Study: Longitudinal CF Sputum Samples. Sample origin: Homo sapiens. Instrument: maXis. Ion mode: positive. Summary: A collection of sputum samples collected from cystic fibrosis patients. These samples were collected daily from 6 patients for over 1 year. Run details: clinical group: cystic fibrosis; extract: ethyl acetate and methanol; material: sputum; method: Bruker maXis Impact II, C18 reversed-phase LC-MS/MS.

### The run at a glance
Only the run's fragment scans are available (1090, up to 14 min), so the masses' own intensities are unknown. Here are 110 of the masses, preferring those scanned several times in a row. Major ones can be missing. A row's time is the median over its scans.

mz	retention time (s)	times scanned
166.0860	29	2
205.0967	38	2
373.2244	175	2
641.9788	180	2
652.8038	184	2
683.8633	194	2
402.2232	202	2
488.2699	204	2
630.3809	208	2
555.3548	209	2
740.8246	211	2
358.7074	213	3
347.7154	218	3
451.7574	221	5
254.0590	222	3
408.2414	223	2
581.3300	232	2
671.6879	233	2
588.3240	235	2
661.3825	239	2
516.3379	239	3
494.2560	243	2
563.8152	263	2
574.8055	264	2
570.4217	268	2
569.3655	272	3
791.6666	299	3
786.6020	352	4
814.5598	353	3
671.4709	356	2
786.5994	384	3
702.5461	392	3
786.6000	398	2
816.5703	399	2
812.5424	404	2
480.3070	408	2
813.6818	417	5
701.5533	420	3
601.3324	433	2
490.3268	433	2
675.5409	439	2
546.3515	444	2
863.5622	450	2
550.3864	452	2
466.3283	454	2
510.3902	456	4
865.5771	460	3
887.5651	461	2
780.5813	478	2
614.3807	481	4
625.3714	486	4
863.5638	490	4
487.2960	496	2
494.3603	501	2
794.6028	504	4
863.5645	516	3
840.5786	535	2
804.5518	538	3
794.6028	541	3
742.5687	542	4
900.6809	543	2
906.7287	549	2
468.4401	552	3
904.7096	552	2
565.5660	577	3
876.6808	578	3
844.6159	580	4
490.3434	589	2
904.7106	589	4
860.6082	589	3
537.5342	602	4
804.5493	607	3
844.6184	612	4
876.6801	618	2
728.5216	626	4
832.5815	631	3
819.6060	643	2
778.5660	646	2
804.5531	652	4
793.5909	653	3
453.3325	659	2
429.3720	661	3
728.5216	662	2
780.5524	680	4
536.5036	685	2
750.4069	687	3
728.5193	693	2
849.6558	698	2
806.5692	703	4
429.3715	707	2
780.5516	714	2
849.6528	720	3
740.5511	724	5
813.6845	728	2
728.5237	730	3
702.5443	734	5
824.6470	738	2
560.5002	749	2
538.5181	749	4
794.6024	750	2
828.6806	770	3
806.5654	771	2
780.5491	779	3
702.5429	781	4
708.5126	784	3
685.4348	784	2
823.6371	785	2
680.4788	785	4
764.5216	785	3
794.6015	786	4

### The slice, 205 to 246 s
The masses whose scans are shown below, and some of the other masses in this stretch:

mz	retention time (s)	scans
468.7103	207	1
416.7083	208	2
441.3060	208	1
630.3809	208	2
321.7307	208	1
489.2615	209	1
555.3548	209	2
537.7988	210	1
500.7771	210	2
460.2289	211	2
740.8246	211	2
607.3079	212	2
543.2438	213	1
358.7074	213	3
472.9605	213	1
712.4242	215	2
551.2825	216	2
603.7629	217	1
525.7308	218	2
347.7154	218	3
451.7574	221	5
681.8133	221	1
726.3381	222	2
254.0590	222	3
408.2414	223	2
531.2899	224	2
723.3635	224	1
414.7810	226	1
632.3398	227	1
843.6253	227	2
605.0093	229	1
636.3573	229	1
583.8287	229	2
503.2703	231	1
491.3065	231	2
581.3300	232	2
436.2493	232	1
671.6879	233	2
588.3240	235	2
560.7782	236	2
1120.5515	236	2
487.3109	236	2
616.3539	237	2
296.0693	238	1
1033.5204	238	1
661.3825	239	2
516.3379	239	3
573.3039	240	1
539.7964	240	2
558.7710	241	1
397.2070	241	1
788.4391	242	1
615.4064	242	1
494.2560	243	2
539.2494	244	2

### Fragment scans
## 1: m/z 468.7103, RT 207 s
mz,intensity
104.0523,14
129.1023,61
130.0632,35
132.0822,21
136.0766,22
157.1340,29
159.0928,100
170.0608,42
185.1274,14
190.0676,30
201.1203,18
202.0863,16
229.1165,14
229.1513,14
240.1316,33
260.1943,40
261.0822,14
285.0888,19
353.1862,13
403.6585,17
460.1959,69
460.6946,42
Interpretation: Small ions: 129.1023 C6H13N2O+. No formula scored well. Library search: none.

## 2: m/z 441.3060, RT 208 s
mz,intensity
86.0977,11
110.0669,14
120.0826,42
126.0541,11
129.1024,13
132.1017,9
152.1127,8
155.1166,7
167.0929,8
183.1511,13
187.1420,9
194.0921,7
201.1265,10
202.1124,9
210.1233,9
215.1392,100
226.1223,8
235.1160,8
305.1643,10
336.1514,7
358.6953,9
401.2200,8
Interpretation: Tentative composition C22H41N4O5+. This scan alone may not settle the call.

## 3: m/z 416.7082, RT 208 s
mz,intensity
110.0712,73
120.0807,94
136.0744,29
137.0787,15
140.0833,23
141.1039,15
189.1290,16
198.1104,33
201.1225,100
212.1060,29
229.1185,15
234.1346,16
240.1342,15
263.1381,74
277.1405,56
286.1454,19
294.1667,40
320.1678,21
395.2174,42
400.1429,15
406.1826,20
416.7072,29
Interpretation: Small ions: 120.0807 C8H10N+. Possible markers: 120.0807 (phenylalanine immonium). No formula scored well. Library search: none.

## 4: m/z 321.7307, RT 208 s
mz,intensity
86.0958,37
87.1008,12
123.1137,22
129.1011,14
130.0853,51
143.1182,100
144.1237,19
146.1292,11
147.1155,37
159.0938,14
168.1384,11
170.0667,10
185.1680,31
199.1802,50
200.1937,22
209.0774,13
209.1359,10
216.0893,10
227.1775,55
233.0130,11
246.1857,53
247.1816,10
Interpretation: Small ions: 86.0958 C5H12N+. Possible markers: 86.0958 (leucine or isoleucine immonium). No formula scored well. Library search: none.

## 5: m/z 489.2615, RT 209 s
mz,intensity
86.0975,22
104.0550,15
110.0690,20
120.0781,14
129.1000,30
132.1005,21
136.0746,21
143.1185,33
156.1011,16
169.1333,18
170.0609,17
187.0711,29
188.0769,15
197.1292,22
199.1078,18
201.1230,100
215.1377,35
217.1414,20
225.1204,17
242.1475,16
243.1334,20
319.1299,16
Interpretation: Small ions: 169.1333 C9H17N2O+. No formula scored well. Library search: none.

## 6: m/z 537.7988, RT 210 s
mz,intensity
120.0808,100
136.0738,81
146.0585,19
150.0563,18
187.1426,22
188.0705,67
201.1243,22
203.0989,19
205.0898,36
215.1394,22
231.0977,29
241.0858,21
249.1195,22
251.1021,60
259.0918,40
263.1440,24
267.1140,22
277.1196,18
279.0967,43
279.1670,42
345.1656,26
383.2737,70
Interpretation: Small ions: 120.0808 C8H10N+. Possible markers: 120.0808 (phenylalanine immonium). No formula scored well. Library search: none.

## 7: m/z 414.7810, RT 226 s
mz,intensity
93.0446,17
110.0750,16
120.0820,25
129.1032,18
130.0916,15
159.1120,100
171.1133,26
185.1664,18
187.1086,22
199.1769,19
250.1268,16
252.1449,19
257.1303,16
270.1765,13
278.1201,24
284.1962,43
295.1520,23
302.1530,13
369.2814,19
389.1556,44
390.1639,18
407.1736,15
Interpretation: Small ions: 93.0446 C5H5N2+. No formula scored well. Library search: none.

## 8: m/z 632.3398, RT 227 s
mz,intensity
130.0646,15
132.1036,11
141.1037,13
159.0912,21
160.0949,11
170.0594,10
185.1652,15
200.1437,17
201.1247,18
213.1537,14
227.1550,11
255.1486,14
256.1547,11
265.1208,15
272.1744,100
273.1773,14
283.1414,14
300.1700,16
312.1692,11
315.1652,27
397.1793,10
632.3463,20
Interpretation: Tentative composition C30H46N7O8+. This scan alone may not settle the call.

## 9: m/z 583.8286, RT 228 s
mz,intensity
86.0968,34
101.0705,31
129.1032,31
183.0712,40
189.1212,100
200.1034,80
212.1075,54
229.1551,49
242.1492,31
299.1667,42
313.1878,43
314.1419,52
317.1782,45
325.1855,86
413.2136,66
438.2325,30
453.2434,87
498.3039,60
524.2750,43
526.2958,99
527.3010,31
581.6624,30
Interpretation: Small ions: 101.0705 C4H9N2O+, 86.0968 C5H12N+. Possible markers: 86.0968 (leucine or isoleucine immonium). No formula scored well. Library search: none.

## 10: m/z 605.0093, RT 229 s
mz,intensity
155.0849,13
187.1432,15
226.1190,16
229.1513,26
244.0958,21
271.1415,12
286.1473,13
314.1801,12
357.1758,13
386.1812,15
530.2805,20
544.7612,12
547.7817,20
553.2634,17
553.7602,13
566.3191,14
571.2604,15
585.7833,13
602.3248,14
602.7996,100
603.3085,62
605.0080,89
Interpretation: Small ions: 155.0849 C12H11+. No formula scored well. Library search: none.

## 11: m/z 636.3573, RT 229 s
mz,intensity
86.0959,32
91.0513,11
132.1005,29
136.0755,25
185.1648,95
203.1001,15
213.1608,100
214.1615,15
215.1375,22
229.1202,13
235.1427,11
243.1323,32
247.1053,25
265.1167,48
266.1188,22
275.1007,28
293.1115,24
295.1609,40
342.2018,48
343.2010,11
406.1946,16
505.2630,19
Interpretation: C31H50N5O9+; most likely C31H49N5O9 as [M+H]+. No structure assigned.

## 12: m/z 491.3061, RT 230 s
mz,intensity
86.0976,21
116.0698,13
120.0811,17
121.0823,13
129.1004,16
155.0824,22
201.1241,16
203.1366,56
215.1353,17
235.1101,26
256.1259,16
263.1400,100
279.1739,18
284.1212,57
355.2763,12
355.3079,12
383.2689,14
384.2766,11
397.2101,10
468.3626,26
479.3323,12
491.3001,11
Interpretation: Small ions: 120.0811 C8H10N+, 116.0698 C5H10NO2+. Possible markers: 120.0811 (phenylalanine immonium). No formula scored well. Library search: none.

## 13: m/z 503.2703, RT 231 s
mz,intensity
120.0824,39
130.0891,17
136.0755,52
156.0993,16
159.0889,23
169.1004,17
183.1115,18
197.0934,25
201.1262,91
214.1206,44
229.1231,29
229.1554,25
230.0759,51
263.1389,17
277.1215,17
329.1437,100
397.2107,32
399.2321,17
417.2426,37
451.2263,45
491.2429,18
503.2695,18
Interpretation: Small ions: 169.1004 C13H13+, 136.0755 C8H10NO+. Possible markers: 136.0755 (tyrosine immonium). No formula scored well. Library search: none.

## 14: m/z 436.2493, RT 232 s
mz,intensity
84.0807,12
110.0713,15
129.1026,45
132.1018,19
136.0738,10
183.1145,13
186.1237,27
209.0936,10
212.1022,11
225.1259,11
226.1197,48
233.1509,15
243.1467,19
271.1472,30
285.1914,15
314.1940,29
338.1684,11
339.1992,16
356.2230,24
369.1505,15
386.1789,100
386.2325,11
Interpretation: Small ions: 132.1018 C6H14NO2+, 84.0807 C5H10N+. No formula scored well. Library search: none.

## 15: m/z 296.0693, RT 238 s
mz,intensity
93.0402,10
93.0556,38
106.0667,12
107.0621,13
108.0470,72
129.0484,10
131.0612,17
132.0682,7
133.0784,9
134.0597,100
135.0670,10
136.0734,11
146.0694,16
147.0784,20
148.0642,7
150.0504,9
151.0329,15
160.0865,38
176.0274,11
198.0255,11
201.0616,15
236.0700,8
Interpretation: Fragments: 176.0274 C8H6N3S+, 160.0865 C9H10N3+, 151.0329 C7H7N2S+, 150.0504 C3H8N3O4+, 134.0597 C8H8NO+, 129.0484 C5H9N2S+. Tentatively Acetyl-sulfamethoxazole, CC(=O)Nc1ccc(S(=O)(=O)Nc2cc(C)on2)cc1 (C12H13N3O4S, [M+H]+).

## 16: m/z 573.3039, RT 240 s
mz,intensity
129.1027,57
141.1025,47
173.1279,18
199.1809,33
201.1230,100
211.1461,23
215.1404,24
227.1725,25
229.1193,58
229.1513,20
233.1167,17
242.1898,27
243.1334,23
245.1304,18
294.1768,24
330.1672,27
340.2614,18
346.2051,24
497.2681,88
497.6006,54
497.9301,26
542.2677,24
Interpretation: Small ions: 173.1279 C8H17N2O2+, 141.1025 C7H13N2O+. No formula scored well. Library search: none.

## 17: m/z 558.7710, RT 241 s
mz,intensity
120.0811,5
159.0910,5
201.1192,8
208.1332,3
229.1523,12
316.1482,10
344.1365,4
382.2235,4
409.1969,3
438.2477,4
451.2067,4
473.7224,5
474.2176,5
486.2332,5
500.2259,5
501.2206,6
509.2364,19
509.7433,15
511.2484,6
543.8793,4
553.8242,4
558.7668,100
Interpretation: Small ions: 159.0910 C10H11N2+, 120.0811 C8H10N+. Possible markers: 159.0910 (tryptophan immonium), 120.0811 (phenylalanine immonium). No formula scored well. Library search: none.

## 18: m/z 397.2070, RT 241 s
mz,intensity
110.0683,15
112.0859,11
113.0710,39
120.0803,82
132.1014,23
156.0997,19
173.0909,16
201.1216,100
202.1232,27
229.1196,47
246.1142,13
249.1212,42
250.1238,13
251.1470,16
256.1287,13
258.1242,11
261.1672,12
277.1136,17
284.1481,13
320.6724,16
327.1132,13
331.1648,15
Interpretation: Tentative composition C18H29N4O6+. This scan alone may not settle the call.

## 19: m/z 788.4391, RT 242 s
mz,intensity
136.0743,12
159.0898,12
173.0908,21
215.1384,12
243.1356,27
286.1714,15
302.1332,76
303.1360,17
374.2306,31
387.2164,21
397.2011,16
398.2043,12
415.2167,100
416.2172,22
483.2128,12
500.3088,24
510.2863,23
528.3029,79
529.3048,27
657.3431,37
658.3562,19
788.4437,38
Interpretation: C35H62N7O13+; most likely C35H61N7O13 as [M+H]+. No structure assigned.

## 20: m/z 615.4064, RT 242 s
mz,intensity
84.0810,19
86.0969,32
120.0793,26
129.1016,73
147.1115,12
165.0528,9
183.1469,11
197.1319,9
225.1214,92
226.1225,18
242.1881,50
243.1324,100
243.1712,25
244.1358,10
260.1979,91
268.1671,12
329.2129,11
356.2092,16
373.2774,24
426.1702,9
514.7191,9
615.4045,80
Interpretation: Peaks explained: 243.1324 C11H19N2O4+, 129.1016 C6H13N2O+, 86.0969 C5H12N+, 84.0810 C5H10N+. C29H55N6O8+; most likely C29H54N6O8 as [M+H]+. No structure assigned.

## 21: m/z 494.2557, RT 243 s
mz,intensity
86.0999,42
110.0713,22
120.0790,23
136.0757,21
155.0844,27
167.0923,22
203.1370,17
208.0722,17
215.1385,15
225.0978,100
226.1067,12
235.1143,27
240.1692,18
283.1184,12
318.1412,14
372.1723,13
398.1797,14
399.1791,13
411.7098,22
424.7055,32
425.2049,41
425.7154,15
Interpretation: Small ions: 167.0923 C7H11N4O+, 155.0844 C12H11+, 136.0757 C8H10NO+. Possible markers: 136.0757 (tyrosine immonium). No formula scored well. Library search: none.

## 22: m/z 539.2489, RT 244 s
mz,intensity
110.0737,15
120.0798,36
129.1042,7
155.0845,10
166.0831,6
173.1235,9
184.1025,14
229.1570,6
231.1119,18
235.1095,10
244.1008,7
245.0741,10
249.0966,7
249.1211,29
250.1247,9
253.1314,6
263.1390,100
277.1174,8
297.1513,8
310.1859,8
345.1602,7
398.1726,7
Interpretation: Tentative composition C28H35N4O7+.
Ranked candidates for C28H34N4O7 [M+H]+: NC(Cc1ccccc1)C(=O)NC(CCC(=O)O)C(=O)N1CCCC1C(=O)NC(Cc1ccccc1)C(=O)O (in silico) (5%); NC(CCC(=O)O)C(=O)NC(Cc1ccccc1)C(=O)N1CCCC1C(=O)NC(Cc1ccccc1)C(=O)O (in silico) (5%); NC(CCC(=O)NC(Cc1ccccc1)C(=O)N1CCCC1C(=O)NC(Cc1ccccc1)C(=O)O)C(=O)O (in silico) (5%); none of these (85%)

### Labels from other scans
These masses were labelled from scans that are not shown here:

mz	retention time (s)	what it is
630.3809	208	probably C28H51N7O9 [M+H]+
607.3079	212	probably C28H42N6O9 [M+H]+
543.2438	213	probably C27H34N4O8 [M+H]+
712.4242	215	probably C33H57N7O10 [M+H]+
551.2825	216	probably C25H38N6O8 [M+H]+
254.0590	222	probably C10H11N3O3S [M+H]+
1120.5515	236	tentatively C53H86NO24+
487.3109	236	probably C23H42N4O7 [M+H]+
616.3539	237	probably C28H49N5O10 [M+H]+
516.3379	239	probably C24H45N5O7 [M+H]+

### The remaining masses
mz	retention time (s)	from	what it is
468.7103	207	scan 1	unassigned
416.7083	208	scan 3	unassigned
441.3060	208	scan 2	tentatively C22H41N4O5+
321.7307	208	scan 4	unassigned
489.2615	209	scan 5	unassigned
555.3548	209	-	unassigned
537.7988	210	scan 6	unassigned
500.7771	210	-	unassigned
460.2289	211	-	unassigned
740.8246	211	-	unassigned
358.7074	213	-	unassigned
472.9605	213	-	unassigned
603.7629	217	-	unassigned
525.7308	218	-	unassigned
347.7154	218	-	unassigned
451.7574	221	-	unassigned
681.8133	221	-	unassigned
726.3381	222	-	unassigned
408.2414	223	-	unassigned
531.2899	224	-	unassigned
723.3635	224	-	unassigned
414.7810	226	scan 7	unassigned
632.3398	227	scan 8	tentatively C30H46N7O8+
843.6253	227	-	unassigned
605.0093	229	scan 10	unassigned
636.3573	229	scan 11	probably C31H49N5O9 [M+H]+
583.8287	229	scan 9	unassigned
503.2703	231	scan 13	unassigned
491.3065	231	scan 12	unassigned
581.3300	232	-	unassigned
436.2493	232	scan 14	unassigned
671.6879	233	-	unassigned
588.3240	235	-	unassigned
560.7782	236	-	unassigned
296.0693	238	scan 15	tentatively Acetyl-sulfamethoxazole, C12H13N3O4S [M+H]+
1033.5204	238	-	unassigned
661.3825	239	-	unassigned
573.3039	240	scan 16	unassigned
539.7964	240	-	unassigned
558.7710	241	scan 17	unassigned
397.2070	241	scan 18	tentatively C18H29N4O6+
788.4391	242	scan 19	probably C35H61N7O13 [M+H]+
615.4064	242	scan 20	probably C29H54N6O8 [M+H]+
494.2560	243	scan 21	unassigned
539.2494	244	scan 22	tentatively C28H35N4O7+